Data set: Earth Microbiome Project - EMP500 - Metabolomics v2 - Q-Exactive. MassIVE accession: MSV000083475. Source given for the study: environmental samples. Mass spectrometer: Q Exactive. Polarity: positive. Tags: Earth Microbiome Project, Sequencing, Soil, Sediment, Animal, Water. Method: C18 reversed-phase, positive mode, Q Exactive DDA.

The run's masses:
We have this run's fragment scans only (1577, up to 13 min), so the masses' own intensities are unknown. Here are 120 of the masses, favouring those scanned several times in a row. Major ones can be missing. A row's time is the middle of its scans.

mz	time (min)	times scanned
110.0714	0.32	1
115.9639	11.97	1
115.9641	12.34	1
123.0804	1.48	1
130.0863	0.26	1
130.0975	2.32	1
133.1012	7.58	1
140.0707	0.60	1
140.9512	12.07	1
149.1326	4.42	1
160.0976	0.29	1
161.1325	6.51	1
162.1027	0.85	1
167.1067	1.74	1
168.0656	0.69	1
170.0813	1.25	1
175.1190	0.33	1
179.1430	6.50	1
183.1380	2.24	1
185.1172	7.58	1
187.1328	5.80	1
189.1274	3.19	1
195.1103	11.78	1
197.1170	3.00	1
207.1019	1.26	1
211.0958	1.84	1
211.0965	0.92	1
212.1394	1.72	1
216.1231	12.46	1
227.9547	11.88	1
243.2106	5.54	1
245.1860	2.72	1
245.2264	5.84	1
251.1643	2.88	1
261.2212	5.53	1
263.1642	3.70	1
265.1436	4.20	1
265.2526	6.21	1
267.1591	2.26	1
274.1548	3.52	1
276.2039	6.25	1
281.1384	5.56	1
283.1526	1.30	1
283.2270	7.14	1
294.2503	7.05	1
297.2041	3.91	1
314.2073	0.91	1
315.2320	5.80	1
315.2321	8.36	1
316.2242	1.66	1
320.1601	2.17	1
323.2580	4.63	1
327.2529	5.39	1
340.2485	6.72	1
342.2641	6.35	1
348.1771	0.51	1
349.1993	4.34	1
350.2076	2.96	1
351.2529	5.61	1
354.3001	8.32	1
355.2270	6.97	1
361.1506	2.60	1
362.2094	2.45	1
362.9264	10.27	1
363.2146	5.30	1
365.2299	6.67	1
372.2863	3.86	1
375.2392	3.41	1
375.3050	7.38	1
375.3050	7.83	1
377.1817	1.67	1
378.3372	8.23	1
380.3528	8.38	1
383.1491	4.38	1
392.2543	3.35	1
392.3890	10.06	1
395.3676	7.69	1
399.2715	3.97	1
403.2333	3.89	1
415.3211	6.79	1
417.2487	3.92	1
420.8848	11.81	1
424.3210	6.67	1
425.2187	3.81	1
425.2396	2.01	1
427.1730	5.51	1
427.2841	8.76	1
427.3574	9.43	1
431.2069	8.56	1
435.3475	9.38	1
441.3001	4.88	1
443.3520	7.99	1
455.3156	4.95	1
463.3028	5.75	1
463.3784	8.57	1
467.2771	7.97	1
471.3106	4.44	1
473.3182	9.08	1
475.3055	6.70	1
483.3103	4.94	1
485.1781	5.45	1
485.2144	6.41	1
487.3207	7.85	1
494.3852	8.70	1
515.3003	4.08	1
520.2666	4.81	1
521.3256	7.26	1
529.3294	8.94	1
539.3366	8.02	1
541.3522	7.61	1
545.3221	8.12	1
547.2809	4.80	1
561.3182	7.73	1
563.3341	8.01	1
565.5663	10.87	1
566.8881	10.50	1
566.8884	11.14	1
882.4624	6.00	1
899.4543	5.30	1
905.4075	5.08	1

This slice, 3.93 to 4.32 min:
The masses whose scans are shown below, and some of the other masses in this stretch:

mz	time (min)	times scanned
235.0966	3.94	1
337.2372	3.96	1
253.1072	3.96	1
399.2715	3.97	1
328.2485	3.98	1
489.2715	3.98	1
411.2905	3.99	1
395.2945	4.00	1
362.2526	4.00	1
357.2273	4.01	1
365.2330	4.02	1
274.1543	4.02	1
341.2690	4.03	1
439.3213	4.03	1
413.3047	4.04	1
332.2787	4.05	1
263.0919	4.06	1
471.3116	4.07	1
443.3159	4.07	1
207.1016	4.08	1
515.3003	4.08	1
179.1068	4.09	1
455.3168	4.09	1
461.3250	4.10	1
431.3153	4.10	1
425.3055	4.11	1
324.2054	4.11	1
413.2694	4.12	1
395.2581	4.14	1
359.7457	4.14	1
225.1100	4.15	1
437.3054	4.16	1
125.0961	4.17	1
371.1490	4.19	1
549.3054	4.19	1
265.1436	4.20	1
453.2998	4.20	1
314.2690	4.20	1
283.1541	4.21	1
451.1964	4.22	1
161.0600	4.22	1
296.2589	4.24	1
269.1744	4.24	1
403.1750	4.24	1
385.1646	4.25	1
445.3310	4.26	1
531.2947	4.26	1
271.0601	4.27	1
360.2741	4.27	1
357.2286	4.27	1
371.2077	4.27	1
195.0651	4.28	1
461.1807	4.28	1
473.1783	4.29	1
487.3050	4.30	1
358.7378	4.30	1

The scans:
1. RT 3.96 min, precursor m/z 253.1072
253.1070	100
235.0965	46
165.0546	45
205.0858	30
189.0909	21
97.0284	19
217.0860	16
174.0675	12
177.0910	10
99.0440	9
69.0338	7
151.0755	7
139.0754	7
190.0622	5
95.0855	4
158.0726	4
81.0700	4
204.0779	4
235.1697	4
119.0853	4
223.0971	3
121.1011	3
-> C13H17O5+; most likely C13H16O5 as [M+H]+. No structure assigned. Estimated probability 0.98.
Structure candidates for C13H16O5 [M+H]+, most likely first:
  COc1ccc(C(=O)C2(CO)COC2)cc1OC: 0.28
  COc1ccc(C(=O)C2COCC2O)cc1OC: 0.18
  not listed: 0.54
Peak formulas, by exact mass:
  69.0338 = C4H5O+ (C9H12O4 lost)
  81.0700 = C6H9+ (C7H8O5 lost)
  95.0855 = C7H11+ (C6H6O5 lost)
  97.0284 = C5H5O2+ (C8H12O3 lost)
  99.0440 = C5H7O2+ (C8H10O3 lost)
  119.0853 = C9H11+ (C4H6O5 lost)
  139.0754 = C8H11O2+ (C5H6O3 lost)
  151.0755 = C9H11O2+ (C4H6O3 lost)
  165.0546 = C9H9O3+ (C4H8O2 lost)
  174.0675 = C11H10O2+•
  177.0910 = C11H13O2+ (C2H4O3 lost)
  189.0909 = C12H13O2+ (CH2O2 + H2O lost)
  205.0858 = C12H13O3+ (CH4O2 lost)
  217.0860 = C13H13O3+ (2 H2O lost)
  223.0971 = C12H15O4+ (CH2O lost)
  235.0965 = C13H15O4+ (H2O lost)
  253.1070 = C13H17O5+ (precursor)

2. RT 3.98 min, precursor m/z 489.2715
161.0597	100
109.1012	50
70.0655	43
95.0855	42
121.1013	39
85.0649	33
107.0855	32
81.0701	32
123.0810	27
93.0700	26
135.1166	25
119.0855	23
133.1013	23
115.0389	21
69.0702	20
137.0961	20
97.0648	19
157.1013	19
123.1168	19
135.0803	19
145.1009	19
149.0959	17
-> Low-mass fragments fit 157.1013 C12H13+, 149.0959 C10H13O+, 145.1009 C11H13+, 137.0961 C9H13O+, 135.0803 C9H11O+, 123.1168 C9H15+, 119.0855 C9H11+, 115.0389 C5H7O3+, 109.1012 C8H13+, 107.0855 C8H11+, 97.0648 C6H9O+, 95.0855 C7H11+, 93.0700 C7H9+, 85.0649 C5H9O+, 81.0701 C6H9+, 70.0655 C4H8N+, 69.0702 C5H9+. Possible markers: 70.0655 (proline immonium). Tentative formulas, best first: C25H37N4O6+, score 0.12. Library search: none.

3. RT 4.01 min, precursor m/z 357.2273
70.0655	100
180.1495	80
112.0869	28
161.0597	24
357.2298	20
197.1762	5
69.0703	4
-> Low-mass fragments fit 112.0869 C5H10N3+, 70.0655 C4H8N+. Possible markers: 70.0655 (proline immonium). No confident formula. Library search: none.

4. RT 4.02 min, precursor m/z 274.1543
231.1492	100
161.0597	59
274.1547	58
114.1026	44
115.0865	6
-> Precursor loses HNCO to 231.1492. Low-mass fragments fit 115.0865 C5H11N2O+, 114.1026 C5H12N3+. Tentative formulas, best first: C15H20N3O2+, score 0.09. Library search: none.

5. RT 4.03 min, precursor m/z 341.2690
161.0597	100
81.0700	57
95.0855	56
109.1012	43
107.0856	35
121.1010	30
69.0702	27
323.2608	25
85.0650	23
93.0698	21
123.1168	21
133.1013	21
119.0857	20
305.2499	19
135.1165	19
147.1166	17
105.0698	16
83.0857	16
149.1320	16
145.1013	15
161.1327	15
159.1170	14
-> Ion formula C20H37O4+; adduct and structure open. Estimated probability 1.00.
Peak formulas, by exact mass:
  69.0702 = C5H9+
  81.0700 = C6H9+
  83.0857 = C6H11+
  85.0650 = C5H9O+
  93.0698 = C7H9+
  95.0855 = C7H11+
  105.0698 = C8H9+
  107.0856 = C8H11+
  109.1012 = C8H13+
  119.0857 = C9H11+
  123.1168 = C9H15+
  145.1013 = C11H13+
  147.1166 = C11H15+
  149.1320 = C11H17+ (C9H20O4 lost)
  159.1170 = C12H15+
  161.1327 = C12H17+

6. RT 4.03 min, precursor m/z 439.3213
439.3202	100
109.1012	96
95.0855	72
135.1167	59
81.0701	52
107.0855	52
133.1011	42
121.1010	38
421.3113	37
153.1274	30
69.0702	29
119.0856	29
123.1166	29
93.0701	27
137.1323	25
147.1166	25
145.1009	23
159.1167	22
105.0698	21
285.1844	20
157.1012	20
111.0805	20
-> Precursor loses H2O to 421.3113. Low-mass fragments fit 159.1167 C12H15+, 157.1012 C12H13+, 153.1274 C10H17O+, 147.1166 C11H15+, 145.1009 C11H13+, 137.1323 C10H17+, 123.1166 C9H15+, 119.0856 C9H11+, 111.0805 C7H11O+, 109.1012 C8H13+, 107.0855 C8H11+, 105.0698 C8H9+, 95.0855 C7H11+, 93.0701 C7H9+, 81.0701 C6H9+, 69.0702 C5H9+. No confident formula. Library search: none.

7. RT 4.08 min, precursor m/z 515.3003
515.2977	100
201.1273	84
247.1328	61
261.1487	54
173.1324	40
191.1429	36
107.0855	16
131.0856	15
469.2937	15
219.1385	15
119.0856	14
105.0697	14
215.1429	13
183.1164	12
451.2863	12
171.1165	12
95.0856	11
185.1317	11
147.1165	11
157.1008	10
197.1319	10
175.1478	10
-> Ion formula C30H43O7+; adduct and structure open. Estimated probability 0.99.
Peak formulas, by exact mass:
  95.0856 = C7H11+
  105.0697 = C8H9+
  107.0855 = C8H11+
  119.0856 = C9H11+
  131.0856 = C10H11+
  147.1165 = C11H15+
  157.1008 = C12H13+
  171.1165 = C13H15+
  173.1324 = C13H17+
  175.1478 = C13H19+
  183.1164 = C14H15+
  185.1317 = C14H17+
  191.1429 = C13H19O+
  197.1319 = C15H17+
  201.1273 = C14H17O+
  215.1429 = C15H19O+
  219.1385 = C14H19O2+
  247.1328 = C15H19O3+
  261.1487 = C16H21O3+
  469.2937 = C29H41O5+ (CH2O2 lost)
  515.2977 = C30H43O7+ (precursor)

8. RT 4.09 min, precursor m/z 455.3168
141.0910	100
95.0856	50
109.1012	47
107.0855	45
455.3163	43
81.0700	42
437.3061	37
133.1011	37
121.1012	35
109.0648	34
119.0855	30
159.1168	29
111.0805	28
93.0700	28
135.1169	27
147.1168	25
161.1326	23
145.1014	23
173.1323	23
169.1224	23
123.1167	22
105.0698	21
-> Precursor loses H2O to 437.3061. Low-mass fragments fit 173.1323 C13H17+, 169.1224 C10H17O2+, 161.1326 C12H17+, 159.1168 C12H15+, 147.1168 C11H15+, 145.1014 C11H13+, 141.0910 C8H13O2+, 123.1167 C9H15+, 119.0855 C9H11+, 111.0805 C7H11O+, 109.1012 C8H13+, 109.0648 C7H9O+, 107.0855 C8H11+, 105.0698 C8H9+, 95.0856 C7H11+, 93.0700 C7H9+, 81.0700 C6H9+. No confident formula. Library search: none.

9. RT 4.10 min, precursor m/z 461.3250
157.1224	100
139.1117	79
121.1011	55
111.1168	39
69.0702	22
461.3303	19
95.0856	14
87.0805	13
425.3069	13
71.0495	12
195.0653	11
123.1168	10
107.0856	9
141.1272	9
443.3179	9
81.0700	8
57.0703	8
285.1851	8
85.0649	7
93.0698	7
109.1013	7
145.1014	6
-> Best ion formula, uncertain: C28H45O5+. A better scan would help confirm this. Estimated probability 0.84.
Peak formulas, by exact mass:
  57.0703 = C4H9+
  69.0702 = C5H9+
  71.0495 = C4H7O+
  81.0700 = C6H9+
  85.0649 = C5H9O+
  87.0805 = C5H11O+
  93.0698 = C7H9+
  95.0856 = C7H11+
  107.0856 = C8H11+
  109.1013 = C8H13+
  111.1168 = C8H15+
  123.1168 = C9H15+
  139.1117 = C9H15O+
  141.1272 = C9H17O+
  145.1014 = C11H13+
  157.1224 = C9H17O2+
  195.0653 = C10H11O4+
  285.1851 = C19H25O2+ (C9H20O3 lost)
  461.3303 = C28H45O5+ (precursor)

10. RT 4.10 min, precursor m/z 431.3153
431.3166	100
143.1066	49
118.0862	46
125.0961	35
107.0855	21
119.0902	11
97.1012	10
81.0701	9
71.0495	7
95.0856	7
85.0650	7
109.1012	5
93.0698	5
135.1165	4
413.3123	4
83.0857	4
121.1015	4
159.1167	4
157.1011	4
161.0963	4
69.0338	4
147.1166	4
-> Best ion formula, uncertain: C27H43O4+. Estimated probability 0.70.
Peak formulas, by exact mass:
  69.0338 = C4H5O+
  71.0495 = C4H7O+
  81.0701 = C6H9+
  83.0857 = C6H11+
  85.0650 = C5H9O+
  93.0698 = C7H9+
  95.0856 = C7H11+
  97.1012 = C7H13+
  107.0855 = C8H11+
  109.1012 = C8H13+
  125.0961 = C8H13O+
  143.1066 = C8H15O2+
  147.1166 = C11H15+
  157.1011 = C12H13+
  159.1167 = C12H15+
  161.0963 = C11H13O+
  431.3166 = C27H43O4+ (precursor)

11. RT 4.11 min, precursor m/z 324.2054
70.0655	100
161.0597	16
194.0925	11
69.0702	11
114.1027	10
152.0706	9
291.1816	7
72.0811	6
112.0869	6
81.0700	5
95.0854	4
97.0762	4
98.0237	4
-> Low-mass fragments fit 114.1027 C5H12N3+, 112.0869 C5H10N3+, 81.0700 C6H9+, 72.0811 C4H10N+, 70.0655 C4H8N+, 69.0702 C5H9+. Possible markers: 70.0655 (proline immonium). No confident formula. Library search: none.

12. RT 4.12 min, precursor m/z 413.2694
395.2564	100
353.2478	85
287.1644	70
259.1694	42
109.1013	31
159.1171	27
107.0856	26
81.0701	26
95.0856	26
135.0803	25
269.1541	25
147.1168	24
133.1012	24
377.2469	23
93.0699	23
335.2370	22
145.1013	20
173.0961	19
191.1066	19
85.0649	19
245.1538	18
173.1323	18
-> Ion formula C26H37O4+; adduct and structure open. Estimated probability 0.96.
Peak formulas, by exact mass:
  81.0701 = C6H9+
  85.0649 = C5H9O+
  93.0699 = C7H9+
  95.0856 = C7H11+
  107.0856 = C8H11+
  109.1013 = C8H13+
  135.0803 = C9H11O+
  145.1013 = C11H13+
  147.1168 = C11H15+
  159.1171 = C12H15+
  173.0961 = C12H13O+
  173.1323 = C13H17+
  191.1066 = C12H15O2+
  245.1538 = C16H21O2+ (C10H16O2 lost)
  259.1694 = C17H23O2+ (C9H14O2 lost)
  269.1541 = C18H21O2+ (C8H16O2 lost)
  287.1644 = C18H23O3+ (C8H14O lost)
  335.2370 = C24H31O+ (C2H6O3 lost)
  353.2478 = C24H33O2+ (C2H4O2 lost)
  377.2469 = C26H33O2+ (2 H2O lost)

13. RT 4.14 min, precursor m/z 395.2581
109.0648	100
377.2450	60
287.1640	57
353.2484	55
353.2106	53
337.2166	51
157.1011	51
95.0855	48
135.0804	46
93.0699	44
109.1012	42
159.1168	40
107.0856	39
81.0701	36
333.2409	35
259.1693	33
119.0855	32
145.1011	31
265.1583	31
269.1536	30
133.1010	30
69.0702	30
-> Precursor loses C2H2O to 353.2484, C3H6 to 353.2106. Low-mass fragments fit 159.1168 C12H15+, 157.1011 C12H13+, 145.1011 C11H13+, 135.0804 C9H11O+, 119.0855 C9H11+, 109.1012 C8H13+, 109.0648 C7H9O+, 107.0856 C8H11+, 95.0855 C7H11+, 93.0699 C7H9+, 81.0701 C6H9+, 69.0702 C5H9+. No confident formula. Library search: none.

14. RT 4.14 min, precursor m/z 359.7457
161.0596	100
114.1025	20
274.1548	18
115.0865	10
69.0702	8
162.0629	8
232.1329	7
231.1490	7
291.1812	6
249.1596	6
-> Low-mass fragments fit 115.0865 C5H11N2O+, 114.1025 C5H12N3+, 69.0702 C5H9+. No confident formula. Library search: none.

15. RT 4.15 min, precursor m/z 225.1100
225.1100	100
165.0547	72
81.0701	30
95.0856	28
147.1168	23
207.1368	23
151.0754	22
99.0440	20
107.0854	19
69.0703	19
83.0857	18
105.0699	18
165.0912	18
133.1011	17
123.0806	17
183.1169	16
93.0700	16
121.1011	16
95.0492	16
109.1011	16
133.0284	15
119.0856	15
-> C10H18NaO4+; most likely C10H18O4 as [M+Na]+. No structure assigned. A better scan would help confirm this. Estimated probability 0.89.
Peak formulas, by exact mass:
  69.0703 = C5H9+ (C5H9NaO4 lost)
  81.0701 = C6H9+ (C4H9NaO4 lost)
  83.0857 = C6H11+ (C4H7NaO4 lost)
  93.0700 = C7H9+
  95.0492 = C6H7O+
  95.0856 = C7H11+ (C3H7NaO4 lost)
  99.0440 = C5H7O2+ (C5H11NaO2 lost)
  105.0699 = C8H9+
  107.0854 = C8H11+
  109.1011 = C8H13+ (C2H5NaO4 lost)
  119.0856 = C9H11+
  123.0806 = C8H11O+
  151.0754 = C9H11O2+
  165.0912 = C10H13O2+
  225.1100 = C10H18NaO4+ (precursor)

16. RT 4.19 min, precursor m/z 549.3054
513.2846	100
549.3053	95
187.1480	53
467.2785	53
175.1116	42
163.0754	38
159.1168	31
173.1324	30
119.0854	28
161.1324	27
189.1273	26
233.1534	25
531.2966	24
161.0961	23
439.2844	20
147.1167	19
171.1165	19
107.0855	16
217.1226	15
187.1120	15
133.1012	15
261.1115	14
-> Ion formula C30H45O9+; adduct and structure open. Estimated probability 1.00.
Peak formulas, by exact mass:
  107.0855 = C8H11+
  119.0854 = C9H11+
  147.1167 = C11H15+
  159.1168 = C12H15+
  161.0961 = C11H13O+
  161.1324 = C12H17+
  163.0754 = C10H11O2+
  171.1165 = C13H15+
  173.1324 = C13H17+
  175.1116 = C12H15O+
  187.1120 = C13H15O+
  187.1480 = C14H19+
  189.1273 = C13H17O+
  217.1226 = C14H17O2+
  233.1534 = C15H21O2+
  261.1115 = C15H17O4+
  439.2844 = C28H39O4+ (C2H6O5 lost)
  467.2785 = C29H39O5+
  513.2846 = C30H41O7+ (2 H2O lost)
  531.2966 = C30H43O8+ (H2O lost)
  549.3053 = C30H45O9+ (precursor)

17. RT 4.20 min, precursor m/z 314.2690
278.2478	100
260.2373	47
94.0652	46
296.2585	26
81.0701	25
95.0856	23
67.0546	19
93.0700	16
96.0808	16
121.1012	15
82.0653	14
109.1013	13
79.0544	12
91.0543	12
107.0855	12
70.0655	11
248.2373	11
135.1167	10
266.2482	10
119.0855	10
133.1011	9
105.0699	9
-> A weak lead: SPB 18:2;O3, C18H35NO3, [M+H]+. Estimated probability 0.59.
Peak formulas, by exact mass:
  67.0546 = C5H7+
  70.0655 = C4H8N+
  79.0544 = C6H7+
  81.0701 = C6H9+
  82.0653 = C5H8N+
  91.0543 = C7H7+
  93.0700 = C7H9+
  94.0652 = C6H8N+
  95.0856 = C7H11+
  96.0808 = C6H10N+
  105.0699 = C8H9+
  107.0855 = C8H11+
  109.1013 = C8H13+
  119.0855 = C9H11+
  248.2373 = C17H30N+
  260.2373 = C18H30N+ (3 H2O lost)
  266.2482 = C17H32NO+ (CH4O2 lost)
  278.2478 = C18H32NO+ (2 H2O lost)
  296.2585 = C18H34NO2+ (H2O lost)

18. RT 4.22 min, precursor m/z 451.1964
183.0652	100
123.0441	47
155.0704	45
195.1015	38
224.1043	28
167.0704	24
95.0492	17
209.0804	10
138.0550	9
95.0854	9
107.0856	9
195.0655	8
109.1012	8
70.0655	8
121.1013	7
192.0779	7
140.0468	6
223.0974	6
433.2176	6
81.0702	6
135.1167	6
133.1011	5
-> Ion formula C23H31O9+; adduct and structure open. Estimated probability 0.99.
Peak formulas, by exact mass:
  81.0702 = C6H9+
  95.0492 = C6H7O+
  95.0854 = C7H11+
  107.0856 = C8H11+
  109.1012 = C8H13+
  123.0441 = C7H7O2+
  155.0704 = C8H11O3+
  167.0704 = C9H11O3+
  183.0652 = C9H11O4+
  195.0655 = C10H11O4+
  195.1015 = C11H15O3+
  209.0804 = C11H13O4+
  223.0974 = C12H15O4+
  224.1043 = C12H16O4+•

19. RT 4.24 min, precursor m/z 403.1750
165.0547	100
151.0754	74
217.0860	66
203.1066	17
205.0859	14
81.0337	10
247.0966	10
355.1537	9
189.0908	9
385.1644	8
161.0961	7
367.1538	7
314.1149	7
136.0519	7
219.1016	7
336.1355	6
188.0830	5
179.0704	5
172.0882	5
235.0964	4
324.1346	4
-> Tentatively Magnone a, COc1ccc(C(=O)C2COC(c3ccc(OC)c(OC)c3)C2CO)cc1OC or a related isomer (C22H26O7, [M+H]+). Estimated probability 0.52. Likely class: Furanoid lignans.
Structure candidates for C22H26O7 [M+H]+, most likely first:
  Magnone a, COc1ccc(C(=O)C2COC(c3ccc(OC)c(OC)c3)C2CO)cc1OC: 0.33
  not listed: 0.67
Peak formulas, by exact mass:
  81.0337 = C5H5O+
  151.0754 = C9H11O2+
  161.0961 = C11H13O+
  165.0547 = C9H9O3+
  179.0704 = C10H11O3+
  189.0908 = C12H13O2+
  203.1066 = C13H15O2+
  205.0859 = C12H13O3+ (C10H14O4 lost)
  217.0860 = C13H13O3+ (C9H14O4 lost)
  219.1016 = C13H15O3+ (C9H12O4 lost)
  235.0964 = C13H15O4+ (C9H12O3 lost)
  247.0966 = C14H15O4+ (C8H12O3 lost)
  355.1537 = C21H23O5+ (CH4O2 lost)
  367.1538 = C22H23O5+ (2 H2O lost)
  385.1644 = C22H25O6+ (H2O lost)

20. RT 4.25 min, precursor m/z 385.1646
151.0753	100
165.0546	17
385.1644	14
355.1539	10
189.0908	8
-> Comes out with scan 19, and the two masses fit one molecule, C22H26O7, as [M+H]+ there and [M+H-H2O]+ here. The ion is then C22H25O6+.
Peak formulas, by exact mass:
  151.0753 = C9H11O2+
  165.0546 = C9H9O3+
  189.0908 = C12H13O2+ (C10H12O4 lost)
  355.1539 = C21H23O5+ (CH2O lost)
  385.1644 = C22H25O6+ (precursor)

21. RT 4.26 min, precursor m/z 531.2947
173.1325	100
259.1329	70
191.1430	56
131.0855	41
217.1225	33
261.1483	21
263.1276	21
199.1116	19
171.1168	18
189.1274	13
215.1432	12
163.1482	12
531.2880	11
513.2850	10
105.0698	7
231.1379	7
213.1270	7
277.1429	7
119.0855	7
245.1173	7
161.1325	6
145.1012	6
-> C30H43O8+; most likely C30H42O8 as [M+H]+. No structure assigned. Estimated probability 0.71.
Peak formulas, by exact mass:
  105.0698 = C8H9+
  119.0855 = C9H11+
  131.0855 = C10H11+
  145.1012 = C11H13+
  161.1325 = C12H17+
  163.1482 = C12H19+
  171.1168 = C13H15+
  173.1325 = C13H17+
  189.1274 = C13H17O+
  191.1430 = C13H19O+
  199.1116 = C14H15O+
  213.1270 = C15H17O+
  215.1432 = C15H19O+
  217.1225 = C14H17O2+
  231.1379 = C15H19O2+
  245.1173 = C15H17O3+
  259.1329 = C16H19O3+
  261.1483 = C16H21O3+
  263.1276 = C15H19O4+
  277.1429 = C16H21O4+
  513.2850 = C30H41O7+ (H2O lost)

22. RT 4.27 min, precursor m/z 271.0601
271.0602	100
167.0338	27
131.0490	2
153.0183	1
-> Ion formula C15H11O5+; adduct and structure open. Estimated probability 1.00.
Peak formulas, by exact mass:
  131.0490 = C9H7O+ (C6H4O4 lost)
  153.0183 = C7H5O4+ (C8H6O lost)
  167.0338 = C8H7O4+ (C7H4O lost)
  271.0602 = C15H11O5+ (precursor)

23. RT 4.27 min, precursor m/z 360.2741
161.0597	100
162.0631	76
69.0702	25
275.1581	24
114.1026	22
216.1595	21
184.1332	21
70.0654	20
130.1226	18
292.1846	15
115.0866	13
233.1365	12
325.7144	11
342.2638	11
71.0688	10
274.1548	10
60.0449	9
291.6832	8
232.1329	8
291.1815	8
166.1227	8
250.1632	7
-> Best ion formula, uncertain: C19H38NO5+. Estimated probability 0.73.
Peak formulas, by exact mass:
  60.0449 = C2H6NO+
  69.0702 = C5H9+
  70.0654 = C4H8N+
  130.1226 = C7H16NO+
  161.0597 = C10H9O2+
  166.1227 = C10H16NO+
  184.1332 = C10H18NO2+ (C9H20O3 lost)
  216.1595 = C11H22NO3+ (C8H16O2 lost)
  342.2638 = C19H36NO4+ (H2O lost)

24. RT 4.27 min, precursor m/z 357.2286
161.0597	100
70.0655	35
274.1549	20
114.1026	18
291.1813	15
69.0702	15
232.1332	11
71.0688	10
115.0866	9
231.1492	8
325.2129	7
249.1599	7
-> Tentative formulas, best first: C20H29N4O2+, score 0.53. Top candidate: [M+H]+ of C20H28N4O2. Assuming C20H29N4O2+: peaks explained: 291.1813 C15H23N4O2+, 274.1549 C15H20N3O2+, 249.1599 C14H21N2O2+, 232.1332 C14H18NO2+, 231.1492 C14H19N2O+, 161.0597 C10H9O2+, 115.0866 C5H11N2O+, 114.1026 C5H12N3+, 70.0655 C4H8N+, 69.0702 C5H9+. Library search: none.

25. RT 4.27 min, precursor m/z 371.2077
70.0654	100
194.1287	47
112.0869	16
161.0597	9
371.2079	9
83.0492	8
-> Tentative formulas, best first: C20H27N4O3+, score 0.85. Top candidate: [M+H]+ of C20H26N4O3. Assuming C20H27N4O3+: fragments: 194.1287 C10H16N3O+, 161.0597 C10H9O2+, 112.0869 C5H10N3+, 83.0492 C5H7O+, 70.0654 C4H8N+. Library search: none.

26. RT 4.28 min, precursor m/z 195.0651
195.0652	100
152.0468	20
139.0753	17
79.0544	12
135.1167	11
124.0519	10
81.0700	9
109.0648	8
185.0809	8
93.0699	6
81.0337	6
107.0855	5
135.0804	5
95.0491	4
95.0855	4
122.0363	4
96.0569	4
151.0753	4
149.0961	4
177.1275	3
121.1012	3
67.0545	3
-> Likely 3,4,5-Trimethoxybenzoic acid, COc1cc(C(=O)O)cc(OC)c1OC or a close isomer (C10H12O5, [M+H-H2O]+). Estimated probability 0.89.
Structure candidates for C10H12O5 [M+H-H2O]+, most likely first:
  3,4,5-Trimethoxybenzoic acid, COc1cc(C(=O)O)cc(OC)c1OC: 0.46
  not listed: 0.54
Peak formulas, by exact mass:
  67.0545 = C5H7+ (C5H4O4 lost)
  79.0544 = C6H7+ (C4H4O4 lost)
  81.0337 = C5H5O+ (C5H6O3 lost)
  81.0700 = C6H9+ (C4H2O4 lost)
  93.0699 = C7H9+ (C3H2O4 lost)
  95.0491 = C6H7O+ (C4H4O3 lost)
  95.0855 = C7H11+ (C3O4 lost)
  107.0855 = C8H11+ (C2O4 lost)
  109.0648 = C7H9O+ (C3H2O3 lost)
  122.0363 = C7H6O2+•
  124.0519 = C7H8O2+•
  139.0753 = C8H11O2+ (C2O2 lost)
  151.0753 = C9H11O2+ (CO2 lost)
  152.0468 = C8H8O3+•
  195.0652 = C10H11O4+ (precursor)

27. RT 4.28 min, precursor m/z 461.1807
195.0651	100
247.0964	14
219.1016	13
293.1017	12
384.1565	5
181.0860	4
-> Ion formula C24H29O9+; adduct and structure open. Estimated probability 0.99.
Peak formulas, by exact mass:
  181.0860 = C10H13O3+
  195.0651 = C10H11O4+
  219.1016 = C13H15O3+
  247.0964 = C14H15O4+
  293.1017 = C15H17O6+ (C9H12O3 lost)

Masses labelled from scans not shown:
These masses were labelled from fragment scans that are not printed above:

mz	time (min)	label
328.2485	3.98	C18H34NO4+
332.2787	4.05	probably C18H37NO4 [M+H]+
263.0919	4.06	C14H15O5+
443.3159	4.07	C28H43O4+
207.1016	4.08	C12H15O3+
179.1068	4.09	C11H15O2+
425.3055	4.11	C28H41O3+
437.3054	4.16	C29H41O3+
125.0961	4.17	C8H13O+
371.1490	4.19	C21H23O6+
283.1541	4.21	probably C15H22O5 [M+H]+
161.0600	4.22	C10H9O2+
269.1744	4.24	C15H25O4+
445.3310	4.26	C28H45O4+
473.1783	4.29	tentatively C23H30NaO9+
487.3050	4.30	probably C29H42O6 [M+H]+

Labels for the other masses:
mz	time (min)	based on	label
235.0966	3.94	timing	probably [M+H-H2O]+ of the molecule that gives 253.1072 (C13H16O5)
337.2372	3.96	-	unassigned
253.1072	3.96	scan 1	probably C13H16O5 [M+H]+
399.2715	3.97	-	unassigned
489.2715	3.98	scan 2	unassigned
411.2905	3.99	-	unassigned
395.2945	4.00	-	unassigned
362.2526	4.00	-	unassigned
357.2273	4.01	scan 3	unassigned
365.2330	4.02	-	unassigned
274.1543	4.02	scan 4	unassigned
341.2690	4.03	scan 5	C20H37O4+
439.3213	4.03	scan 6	unassigned
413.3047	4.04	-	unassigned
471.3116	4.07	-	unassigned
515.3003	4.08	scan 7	C30H43O7+
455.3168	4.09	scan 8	unassigned
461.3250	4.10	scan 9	tentatively C28H45O5+
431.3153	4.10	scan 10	tentatively C27H43O4+
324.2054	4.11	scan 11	unassigned
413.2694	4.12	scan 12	C26H37O4+
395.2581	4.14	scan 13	unassigned
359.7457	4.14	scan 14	unassigned
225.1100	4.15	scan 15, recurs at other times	probably C10H18O4 [M+Na]+ (perhaps background, or a peak's tail)
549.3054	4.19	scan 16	C30H45O9+
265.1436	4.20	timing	probably [M+H-H2O]+ of the molecule that gives 283.1541 (C15H22O5)
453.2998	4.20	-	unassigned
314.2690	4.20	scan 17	tentatively SPB 18:2;O3, C18H35NO3 [M+H]+
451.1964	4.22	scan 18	C23H31O9+
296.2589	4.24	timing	probably [M+H-H2O]+ of the molecule that gives 314.2690 (tentatively SPB 18:2;O3)
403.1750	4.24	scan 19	tentatively Magnone a or an isomer, C22H26O7 [M+H]+
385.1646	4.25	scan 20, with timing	probably [M+H-H2O]+ of the molecule that gives 403.1750 (tentatively Magnone a or an isomer)
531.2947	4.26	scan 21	probably C30H42O8 [M+H]+
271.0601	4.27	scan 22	C15H11O5+
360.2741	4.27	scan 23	tentatively C19H38NO5+
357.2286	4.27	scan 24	unassigned
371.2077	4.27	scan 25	unassigned
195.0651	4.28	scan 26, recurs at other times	likely 3,4,5-Trimethoxybenzoic acid or an isomer, C10H12O5 [M+H-H2O]+ (perhaps background, or a peak's tail)
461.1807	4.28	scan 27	C24H29O9+
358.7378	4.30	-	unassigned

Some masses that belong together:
- At 3.96 min, 2 masses probably come from one molecule, C13H16O5: 253.1072 [M+H]+ and 235.0966 [M+H-H2O]+.
- At 4.20 min, 2 masses probably come from one molecule, tentatively SPB 18:2;O3 (C18H35NO3): 314.2690 [M+H]+ and 296.2589 [M+H-H2O]+.
- At 4.21 min, 2 masses probably come from one molecule, C15H22O5: 283.1541 [M+H]+ and 265.1436 [M+H-H2O]+.
- At 4.24 min, 2 masses probably come from one molecule, tentatively Magnone a or an isomer (C22H26O7): 403.1750 [M+H]+ and 385.1646 [M+H-H2O]+.